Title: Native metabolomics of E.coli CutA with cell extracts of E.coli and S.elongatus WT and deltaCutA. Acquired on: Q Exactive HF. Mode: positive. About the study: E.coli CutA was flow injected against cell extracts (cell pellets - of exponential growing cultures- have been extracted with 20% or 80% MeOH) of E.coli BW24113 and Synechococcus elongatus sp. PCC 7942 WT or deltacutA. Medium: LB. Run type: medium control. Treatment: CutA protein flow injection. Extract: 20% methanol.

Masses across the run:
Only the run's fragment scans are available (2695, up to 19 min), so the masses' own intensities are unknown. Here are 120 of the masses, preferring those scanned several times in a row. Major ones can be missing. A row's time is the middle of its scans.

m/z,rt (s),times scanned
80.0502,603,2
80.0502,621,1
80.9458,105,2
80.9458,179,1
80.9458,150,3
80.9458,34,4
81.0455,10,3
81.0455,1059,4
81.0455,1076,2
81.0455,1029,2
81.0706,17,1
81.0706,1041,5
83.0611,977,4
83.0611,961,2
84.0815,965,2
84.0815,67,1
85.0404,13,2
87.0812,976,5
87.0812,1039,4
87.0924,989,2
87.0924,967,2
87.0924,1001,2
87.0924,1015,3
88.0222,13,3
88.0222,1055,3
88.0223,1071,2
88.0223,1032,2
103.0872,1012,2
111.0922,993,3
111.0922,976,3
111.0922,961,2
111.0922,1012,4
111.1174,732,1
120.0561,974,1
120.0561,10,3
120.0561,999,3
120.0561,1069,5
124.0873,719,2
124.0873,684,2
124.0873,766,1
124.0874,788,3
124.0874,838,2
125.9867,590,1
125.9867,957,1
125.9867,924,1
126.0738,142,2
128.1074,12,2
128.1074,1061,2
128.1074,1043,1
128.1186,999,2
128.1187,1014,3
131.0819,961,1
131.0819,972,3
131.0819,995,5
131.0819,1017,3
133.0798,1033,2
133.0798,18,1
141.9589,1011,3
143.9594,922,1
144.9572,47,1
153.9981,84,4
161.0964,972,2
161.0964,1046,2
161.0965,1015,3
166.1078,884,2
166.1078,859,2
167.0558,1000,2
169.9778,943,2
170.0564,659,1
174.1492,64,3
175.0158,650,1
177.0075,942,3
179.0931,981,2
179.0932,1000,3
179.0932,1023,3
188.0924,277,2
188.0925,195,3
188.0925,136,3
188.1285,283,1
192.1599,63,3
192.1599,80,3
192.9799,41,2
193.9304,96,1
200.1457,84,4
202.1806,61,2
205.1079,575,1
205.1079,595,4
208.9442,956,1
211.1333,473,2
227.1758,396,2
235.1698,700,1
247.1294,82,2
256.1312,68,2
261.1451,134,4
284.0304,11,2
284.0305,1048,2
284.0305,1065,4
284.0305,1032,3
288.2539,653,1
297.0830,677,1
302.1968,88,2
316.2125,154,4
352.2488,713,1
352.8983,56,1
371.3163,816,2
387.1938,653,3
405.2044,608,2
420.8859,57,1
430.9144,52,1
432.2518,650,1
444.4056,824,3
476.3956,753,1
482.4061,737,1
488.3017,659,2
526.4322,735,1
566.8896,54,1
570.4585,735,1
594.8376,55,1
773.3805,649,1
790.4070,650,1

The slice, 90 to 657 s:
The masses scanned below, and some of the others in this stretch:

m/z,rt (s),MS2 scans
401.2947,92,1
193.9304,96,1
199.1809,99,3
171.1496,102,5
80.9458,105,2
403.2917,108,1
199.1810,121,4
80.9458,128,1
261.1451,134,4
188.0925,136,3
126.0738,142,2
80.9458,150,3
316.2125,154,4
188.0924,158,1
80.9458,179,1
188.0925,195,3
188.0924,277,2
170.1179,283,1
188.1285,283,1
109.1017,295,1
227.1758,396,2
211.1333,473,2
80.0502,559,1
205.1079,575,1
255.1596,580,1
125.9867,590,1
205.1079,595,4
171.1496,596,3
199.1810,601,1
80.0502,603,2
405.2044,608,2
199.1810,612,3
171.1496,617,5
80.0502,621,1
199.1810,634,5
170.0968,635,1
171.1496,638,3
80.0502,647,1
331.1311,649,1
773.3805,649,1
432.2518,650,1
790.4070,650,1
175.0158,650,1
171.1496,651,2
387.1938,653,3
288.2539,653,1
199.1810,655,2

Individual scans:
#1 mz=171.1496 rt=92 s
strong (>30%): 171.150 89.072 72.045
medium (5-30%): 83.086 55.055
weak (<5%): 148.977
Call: Ion C9H19N2O+, likely [M+H]+ of C9H18N2O; structure open.
Possible structures for C9H18N2O [M+H]+ (probability):
3-Cyclohexyl-1,1-dimethylurea, CN(C)C(=O)NC1CCCCC1: 28%
none of these: 72%
Peak formulas, by exact mass:
55.055: C4H7+
72.045: C3H6NO+
83.086: C6H11+
89.072: C3H9N2O+
171.150: C9H19N2O+ precursor

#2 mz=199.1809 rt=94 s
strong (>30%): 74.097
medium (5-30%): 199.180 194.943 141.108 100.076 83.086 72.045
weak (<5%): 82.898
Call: Ion C11H23N2O+, likely [M+H]+ of C11H22N2O; structure open. Likely class: Organic carbonic acids and derivatives.
Possible structures for C11H22N2O [M+H]+ (probability):
3-cyclohexyl-1,1-diethylurea, CCN(CC)C(=O)NC1CCCCC1: 20%
none of these: 80%
Peak formulas, by exact mass:
72.045: C3H6NO+
74.097: C4H12N+
83.086: C6H11+
100.076: C5H10NO+
199.180: C11H23N2O+ precursor

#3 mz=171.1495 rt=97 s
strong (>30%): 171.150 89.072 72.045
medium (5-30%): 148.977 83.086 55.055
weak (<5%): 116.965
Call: Ion C9H19N2O+, likely [M+H]+ of C9H18N2O; structure open.
Possible structures for C9H18N2O [M+H]+ (probability):
3-Cyclohexyl-1,1-dimethylurea, CN(C)C(=O)NC1CCCCC1: 28%
none of these: 72%
Peak formulas, by exact mass:
55.055: C4H7+
72.045: C3H6NO+
83.086: C6H11+
89.072: C3H9N2O+
171.150: C9H19N2O+ precursor

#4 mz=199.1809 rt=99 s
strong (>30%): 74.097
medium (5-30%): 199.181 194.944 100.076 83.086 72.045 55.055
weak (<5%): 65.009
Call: Ion C11H23N2O+, likely [M+H]+ of C11H22N2O; structure open. Likely class: Organic carbonic acids and derivatives.
Possible structures for C11H22N2O [M+H]+ (probability):
3-cyclohexyl-1,1-diethylurea, CCN(CC)C(=O)NC1CCCCC1: 20%
none of these: 80%
Peak formulas, by exact mass:
55.055: C4H7+
72.045: C3H6NO+
74.097: C4H12N+
83.086: C6H11+
100.076: C5H10NO+
199.181: C11H23N2O+ precursor

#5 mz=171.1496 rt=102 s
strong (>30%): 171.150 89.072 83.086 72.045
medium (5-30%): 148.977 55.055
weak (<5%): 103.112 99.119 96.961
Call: Ion C9H19N2O+, likely [M+H]+ of C9H18N2O; structure open.
Possible structures for C9H18N2O [M+H]+ (probability):
3-Cyclohexyl-1,1-dimethylurea, CN(C)C(=O)NC1CCCCC1: 28%
none of these: 72%
Peak formulas, by exact mass:
55.055: C4H7+
72.045: C3H6NO+
83.086: C6H11+
89.072: C3H9N2O+
171.150: C9H19N2O+ precursor

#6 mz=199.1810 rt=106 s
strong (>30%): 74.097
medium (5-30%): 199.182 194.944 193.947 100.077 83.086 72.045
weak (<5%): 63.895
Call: Ion C11H23N2O+, likely [M+H]+ of C11H22N2O; structure open. Likely class: Organic carbonic acids and derivatives.
Possible structures for C11H22N2O [M+H]+ (probability):
3-cyclohexyl-1,1-diethylurea, CCN(CC)C(=O)NC1CCCCC1: 20%
none of these: 80%
Peak formulas, by exact mass:
72.045: C3H6NO+
74.097: C4H12N+
83.086: C6H11+
100.077: C5H10NO+
199.182: C11H23N2O+ precursor

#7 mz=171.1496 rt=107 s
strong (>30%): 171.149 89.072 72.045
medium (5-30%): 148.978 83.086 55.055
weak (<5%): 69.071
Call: Ion C9H19N2O+, likely [M+H]+ of C9H18N2O; structure open.
Possible structures for C9H18N2O [M+H]+ (probability):
3-Cyclohexyl-1,1-dimethylurea, CN(C)C(=O)NC1CCCCC1: 28%
none of these: 72%
Peak formulas, by exact mass:
55.055: C4H7+
69.071: C5H9+
72.045: C3H6NO+
83.086: C6H11+
89.072: C3H9N2O+
171.149: C9H19N2O+ precursor

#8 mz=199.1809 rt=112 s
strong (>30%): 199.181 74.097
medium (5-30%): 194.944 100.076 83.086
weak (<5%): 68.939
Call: Ion C11H23N2O+, likely [M+H]+ of C11H22N2O; structure open. Likely class: Organic carbonic acids and derivatives.
Possible structures for C11H22N2O [M+H]+ (probability):
3-cyclohexyl-1,1-diethylurea, CCN(CC)C(=O)NC1CCCCC1: 43%
1-butyl-3-cyclohexylurea, CCCCNC(=O)NC1CCCCC1: 9%
none of these: 48%
Peak formulas, by exact mass:
74.097: C4H12N+
83.086: C6H11+
100.076: C5H10NO+
199.181: C11H23N2O+ precursor

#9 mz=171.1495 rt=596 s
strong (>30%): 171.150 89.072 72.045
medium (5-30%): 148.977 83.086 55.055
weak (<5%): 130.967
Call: Ion C9H19N2O+, likely [M+H]+ of C9H18N2O; structure open.
Possible structures for C9H18N2O [M+H]+ (probability):
3-Cyclohexyl-1,1-dimethylurea, CN(C)C(=O)NC1CCCCC1: 28%
none of these: 72%
Peak formulas, by exact mass:
55.055: C4H7+
72.045: C3H6NO+
83.086: C6H11+
89.072: C3H9N2O+
171.150: C9H19N2O+ precursor

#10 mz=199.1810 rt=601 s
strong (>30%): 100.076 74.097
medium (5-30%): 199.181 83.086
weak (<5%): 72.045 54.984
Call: Ion C11H23N2O+, likely [M+H]+ of C11H22N2O; structure open. Likely class: Organic carbonic acids and derivatives.
Possible structures for C11H22N2O [M+H]+ (probability):
3-cyclohexyl-1,1-diethylurea, CCN(CC)C(=O)NC1CCCCC1: 20%
none of these: 80%
Peak formulas, by exact mass:
72.045: C3H6NO+
74.097: C4H12N+
83.086: C6H11+
100.076: C5H10NO+
199.181: C11H23N2O+ precursor

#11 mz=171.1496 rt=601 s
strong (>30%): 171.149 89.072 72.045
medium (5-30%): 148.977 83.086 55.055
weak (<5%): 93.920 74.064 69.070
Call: Ion C9H19N2O+, likely [M+H]+ of C9H18N2O; structure open.
Possible structures for C9H18N2O [M+H]+ (probability):
3-Cyclohexyl-1,1-dimethylurea, CN(C)C(=O)NC1CCCCC1: 28%
none of these: 72%
Peak formulas, by exact mass:
55.055: C4H7+
69.070: C5H9+
72.045: C3H6NO+
83.086: C6H11+
89.072: C3H9N2O+
171.149: C9H19N2O+ precursor

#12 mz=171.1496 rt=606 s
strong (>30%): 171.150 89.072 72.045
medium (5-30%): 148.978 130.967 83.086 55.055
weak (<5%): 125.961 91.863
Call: Ion C9H19N2O+, likely [M+H]+ of C9H18N2O; structure open.
Possible structures for C9H18N2O [M+H]+ (probability):
3-Cyclohexyl-1,1-dimethylurea, CN(C)C(=O)NC1CCCCC1: 28%
none of these: 72%
Peak formulas, by exact mass:
55.055: C4H7+
72.045: C3H6NO+
83.086: C6H11+
89.072: C3H9N2O+
171.150: C9H19N2O+ precursor

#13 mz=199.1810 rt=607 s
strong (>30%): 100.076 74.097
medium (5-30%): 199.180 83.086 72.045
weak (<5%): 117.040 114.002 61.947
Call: Ion C11H23N2O+, likely [M+H]+ of C11H22N2O; structure open. Likely class: Organic carbonic acids and derivatives.
Possible structures for C11H22N2O [M+H]+ (probability):
3-cyclohexyl-1,1-diethylurea, CCN(CC)C(=O)NC1CCCCC1: 20%
none of these: 80%
Peak formulas, by exact mass:
72.045: C3H6NO+
74.097: C4H12N+
83.086: C6H11+
100.076: C5H10NO+
199.180: C11H23N2O+ precursor

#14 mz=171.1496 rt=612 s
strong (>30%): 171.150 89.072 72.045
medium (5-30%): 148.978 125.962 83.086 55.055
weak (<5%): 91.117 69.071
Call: Ion C9H19N2O+, likely [M+H]+ of C9H18N2O; structure open.
Possible structures for C9H18N2O [M+H]+ (probability):
3-Cyclohexyl-1,1-dimethylurea, CN(C)C(=O)NC1CCCCC1: 28%
none of these: 72%
Peak formulas, by exact mass:
55.055: C4H7+
69.071: C5H9+
72.045: C3H6NO+
83.086: C6H11+
89.072: C3H9N2O+
171.150: C9H19N2O+ precursor

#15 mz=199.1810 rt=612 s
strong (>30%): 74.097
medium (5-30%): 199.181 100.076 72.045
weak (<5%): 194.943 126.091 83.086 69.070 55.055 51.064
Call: Ion C11H23N2O+, likely [M+H]+ of C11H22N2O; structure open.
Possible structures for C11H22N2O [M+H]+ (probability):
3-cyclohexyl-1,1-diethylurea, CCN(CC)C(=O)NC1CCCCC1: 20%
none of these: 80%
Peak formulas, by exact mass:
55.055: C4H7+
69.070: C5H9+
72.045: C3H6NO+
74.097: C4H12N+
83.086: C6H11+
100.076: C5H10NO+
199.181: C11H23N2O+ precursor

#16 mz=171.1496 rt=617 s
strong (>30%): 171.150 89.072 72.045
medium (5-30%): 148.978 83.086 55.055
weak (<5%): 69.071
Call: Ion C9H19N2O+, likely [M+H]+ of C9H18N2O; structure open.
Possible structures for C9H18N2O [M+H]+ (probability):
3-Cyclohexyl-1,1-dimethylurea, CN(C)C(=O)NC1CCCCC1: 28%
none of these: 72%
Peak formulas, by exact mass:
55.055: C4H7+
72.045: C3H6NO+
83.086: C6H11+
89.072: C3H9N2O+
171.150: C9H19N2O+ precursor

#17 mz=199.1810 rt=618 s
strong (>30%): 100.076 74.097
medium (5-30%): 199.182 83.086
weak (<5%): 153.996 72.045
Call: Ion C11H23N2O+, likely [M+H]+ of C11H22N2O; structure open. Likely class: Organic carbonic acids and derivatives.
Possible structures for C11H22N2O [M+H]+ (probability):
3-cyclohexyl-1,1-diethylurea, CCN(CC)C(=O)NC1CCCCC1: 20%
none of these: 80%
Peak formulas, by exact mass:
74.097: C4H12N+
83.086: C6H11+
100.076: C5H10NO+
199.182: C11H23N2O+ precursor

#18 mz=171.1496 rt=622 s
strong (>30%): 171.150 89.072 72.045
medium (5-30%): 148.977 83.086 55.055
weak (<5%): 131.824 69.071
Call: Ion C9H19N2O+, likely [M+H]+ of C9H18N2O; structure open.
Possible structures for C9H18N2O [M+H]+ (probability):
3-Cyclohexyl-1,1-dimethylurea, CN(C)C(=O)NC1CCCCC1: 28%
none of these: 72%
Peak formulas, by exact mass:
55.055: C4H7+
72.045: C3H6NO+
83.086: C6H11+
89.072: C3H9N2O+
171.150: C9H19N2O+ precursor

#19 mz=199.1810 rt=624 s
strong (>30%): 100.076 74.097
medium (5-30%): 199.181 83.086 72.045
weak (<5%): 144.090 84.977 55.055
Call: Ion C11H23N2O+, likely [M+H]+ of C11H22N2O; structure open. Likely class: Organic carbonic acids and derivatives.
Possible structures for C11H22N2O [M+H]+ (probability):
3-cyclohexyl-1,1-diethylurea, CCN(CC)C(=O)NC1CCCCC1: 20%
none of these: 80%
Peak formulas, by exact mass:
55.055: C4H7+
72.045: C3H6NO+
74.097: C4H12N+
83.086: C6H11+
100.076: C5H10NO+
199.181: C11H23N2O+ precursor

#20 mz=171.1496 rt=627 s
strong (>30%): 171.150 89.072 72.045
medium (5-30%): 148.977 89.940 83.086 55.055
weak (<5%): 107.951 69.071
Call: Ion C9H19N2O+, likely [M+H]+ of C9H18N2O; structure open.
Possible structures for C9H18N2O [M+H]+ (probability):
3-Cyclohexyl-1,1-dimethylurea, CN(C)C(=O)NC1CCCCC1: 28%
none of these: 72%
Peak formulas, by exact mass:
55.055: C4H7+
69.071: C5H9+
72.045: C3H6NO+
83.086: C6H11+
89.072: C3H9N2O+
171.150: C9H19N2O+ precursor

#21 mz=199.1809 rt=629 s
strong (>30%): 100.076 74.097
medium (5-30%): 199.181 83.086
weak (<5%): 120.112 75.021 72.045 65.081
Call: Ion C11H23N2O+, likely [M+H]+ of C11H22N2O; structure open. Likely class: Organic carbonic acids and derivatives.
Possible structures for C11H22N2O [M+H]+ (probability):
3-cyclohexyl-1,1-diethylurea, CCN(CC)C(=O)NC1CCCCC1: 20%
none of these: 80%
Peak formulas, by exact mass:
72.045: C3H6NO+
74.097: C4H12N+
83.086: C6H11+
100.076: C5H10NO+
199.181: C11H23N2O+ precursor

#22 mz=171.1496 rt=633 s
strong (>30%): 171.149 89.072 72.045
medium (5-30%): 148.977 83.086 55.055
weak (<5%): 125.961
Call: Ion C9H19N2O+, likely [M+H]+ of C9H18N2O; structure open.
Possible structures for C9H18N2O [M+H]+ (probability):
3-Cyclohexyl-1,1-dimethylurea, CN(C)C(=O)NC1CCCCC1: 28%
none of these: 72%
Peak formulas, by exact mass:
55.055: C4H7+
72.045: C3H6NO+
83.086: C6H11+
89.072: C3H9N2O+
171.149: C9H19N2O+ precursor

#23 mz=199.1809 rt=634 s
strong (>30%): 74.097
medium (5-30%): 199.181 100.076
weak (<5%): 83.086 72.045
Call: Ion C11H23N2O+, likely [M+H]+ of C11H22N2O; structure open. Likely class: Organic carbonic acids and derivatives.
Possible structures for C11H22N2O [M+H]+ (probability):
3-cyclohexyl-1,1-diethylurea, CCN(CC)C(=O)NC1CCCCC1: 20%
none of these: 80%
Peak formulas, by exact mass:
74.097: C4H12N+
83.086: C6H11+
100.076: C5H10NO+
199.181: C11H23N2O+ precursor

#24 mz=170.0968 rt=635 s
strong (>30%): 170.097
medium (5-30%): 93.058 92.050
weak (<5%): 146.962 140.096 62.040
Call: The ion is C12H12N+.
Peak formulas, by exact mass:
92.050: C6H6N+
93.058: C6H7N+•
170.097: C12H12N+ precursor

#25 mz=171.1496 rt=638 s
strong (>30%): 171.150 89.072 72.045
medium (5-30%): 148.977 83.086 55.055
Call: Ion C9H19N2O+, likely [M+H]+ of C9H18N2O; structure open.
Possible structures for C9H18N2O [M+H]+ (probability):
3-Cyclohexyl-1,1-dimethylurea, CN(C)C(=O)NC1CCCCC1: 28%
none of these: 72%
Peak formulas, by exact mass:
55.055: C4H7+
72.045: C3H6NO+
83.086: C6H11+
89.072: C3H9N2O+
171.150: C9H19N2O+ precursor

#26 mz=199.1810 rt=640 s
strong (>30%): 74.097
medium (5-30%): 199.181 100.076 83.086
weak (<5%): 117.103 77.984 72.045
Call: Ion C11H23N2O+, likely [M+H]+ of C11H22N2O; structure open.
Possible structures for C11H22N2O [M+H]+ (probability):
3-cyclohexyl-1,1-diethylurea, CCN(CC)C(=O)NC1CCCCC1: 20%
none of these: 80%
Peak formulas, by exact mass:
72.045: C3H6NO+
74.097: C4H12N+
83.086: C6H11+
100.076: C5H10NO+
199.181: C11H23N2O+ precursor

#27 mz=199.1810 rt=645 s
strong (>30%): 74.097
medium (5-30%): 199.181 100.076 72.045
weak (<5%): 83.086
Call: Ion C11H23N2O+, likely [M+H]+ of C11H22N2O; structure open. Likely class: Organic carbonic acids and derivatives.
Possible structures for C11H22N2O [M+H]+ (probability):
3-cyclohexyl-1,1-diethylurea, CCN(CC)C(=O)NC1CCCCC1: 20%
none of these: 80%
Peak formulas, by exact mass:
72.045: C3H6NO+
74.097: C4H12N+
83.086: C6H11+
100.076: C5H10NO+
199.181: C11H23N2O+ precursor

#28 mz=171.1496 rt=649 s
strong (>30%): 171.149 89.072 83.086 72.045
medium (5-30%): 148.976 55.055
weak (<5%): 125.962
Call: Ion C9H19N2O+, likely [M+H]+ of C9H18N2O; structure open.
Possible structures for C9H18N2O [M+H]+ (probability):
3-Cyclohexyl-1,1-dimethylurea, CN(C)C(=O)NC1CCCCC1: 28%
none of these: 72%
Peak formulas, by exact mass:
55.055: C4H7+
72.045: C3H6NO+
83.086: C6H11+
89.072: C3H9N2O+
171.149: C9H19N2O+ precursor

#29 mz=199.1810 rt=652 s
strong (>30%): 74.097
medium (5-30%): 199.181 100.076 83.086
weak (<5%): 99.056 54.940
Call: Ion C11H23N2O+, likely [M+H]+ of C11H22N2O; structure open.
Possible structures for C11H22N2O [M+H]+ (probability):
3-cyclohexyl-1,1-diethylurea, CCN(CC)C(=O)NC1CCCCC1: 20%
none of these: 80%
Peak formulas, by exact mass:
74.097: C4H12N+
83.086: C6H11+
100.076: C5H10NO+
199.181: C11H23N2O+ precursor

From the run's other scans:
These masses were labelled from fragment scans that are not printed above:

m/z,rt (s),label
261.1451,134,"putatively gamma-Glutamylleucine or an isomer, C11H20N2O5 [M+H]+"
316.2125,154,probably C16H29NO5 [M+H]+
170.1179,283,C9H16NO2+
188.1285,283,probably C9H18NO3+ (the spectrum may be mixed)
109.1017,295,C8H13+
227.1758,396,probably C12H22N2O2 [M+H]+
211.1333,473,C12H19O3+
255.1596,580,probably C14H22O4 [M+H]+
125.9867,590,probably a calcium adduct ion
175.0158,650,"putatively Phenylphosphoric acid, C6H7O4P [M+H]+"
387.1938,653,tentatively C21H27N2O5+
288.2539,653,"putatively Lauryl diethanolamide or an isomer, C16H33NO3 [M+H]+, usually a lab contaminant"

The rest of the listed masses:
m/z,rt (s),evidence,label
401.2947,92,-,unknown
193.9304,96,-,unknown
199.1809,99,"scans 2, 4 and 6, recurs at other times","probably C11H22N2O [M+H]+ (perhaps background, or a peak's tail)"
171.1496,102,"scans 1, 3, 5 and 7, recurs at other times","probably C9H18N2O [M+H]+ (perhaps background, or a peak's tail)"
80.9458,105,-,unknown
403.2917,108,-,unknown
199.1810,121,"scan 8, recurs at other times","probably C11H22N2O [M+H]+ (perhaps background, or a peak's tail)"
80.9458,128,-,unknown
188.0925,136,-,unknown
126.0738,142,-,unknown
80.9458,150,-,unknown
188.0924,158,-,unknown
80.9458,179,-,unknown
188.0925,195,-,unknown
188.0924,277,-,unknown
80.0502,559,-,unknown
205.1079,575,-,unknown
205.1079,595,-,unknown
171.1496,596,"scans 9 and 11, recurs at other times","probably C9H18N2O [M+H]+ (perhaps background, or a peak's tail)"
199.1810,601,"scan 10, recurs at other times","probably C11H22N2O [M+H]+ (perhaps background, or a peak's tail)"
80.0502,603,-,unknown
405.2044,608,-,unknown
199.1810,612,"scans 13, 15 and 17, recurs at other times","probably C11H22N2O [M+H]+ (perhaps background, or a peak's tail)"
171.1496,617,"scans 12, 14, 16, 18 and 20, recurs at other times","probably C9H18N2O [M+H]+ (perhaps background, or a peak's tail)"
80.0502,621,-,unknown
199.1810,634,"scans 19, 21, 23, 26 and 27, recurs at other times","probably C11H22N2O [M+H]+ (perhaps background, or a peak's tail)"
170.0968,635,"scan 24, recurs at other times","C12H12N+ (perhaps background, or a peak's tail)"
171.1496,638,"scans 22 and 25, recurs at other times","probably C9H18N2O [M+H]+ (perhaps background, or a peak's tail)"
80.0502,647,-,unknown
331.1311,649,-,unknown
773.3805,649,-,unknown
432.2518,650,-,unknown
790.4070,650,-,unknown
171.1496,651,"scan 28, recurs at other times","probably C9H18N2O [M+H]+ (perhaps background, or a peak's tail)"
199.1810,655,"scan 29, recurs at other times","probably C11H22N2O [M+H]+ (perhaps background, or a peak's tail)"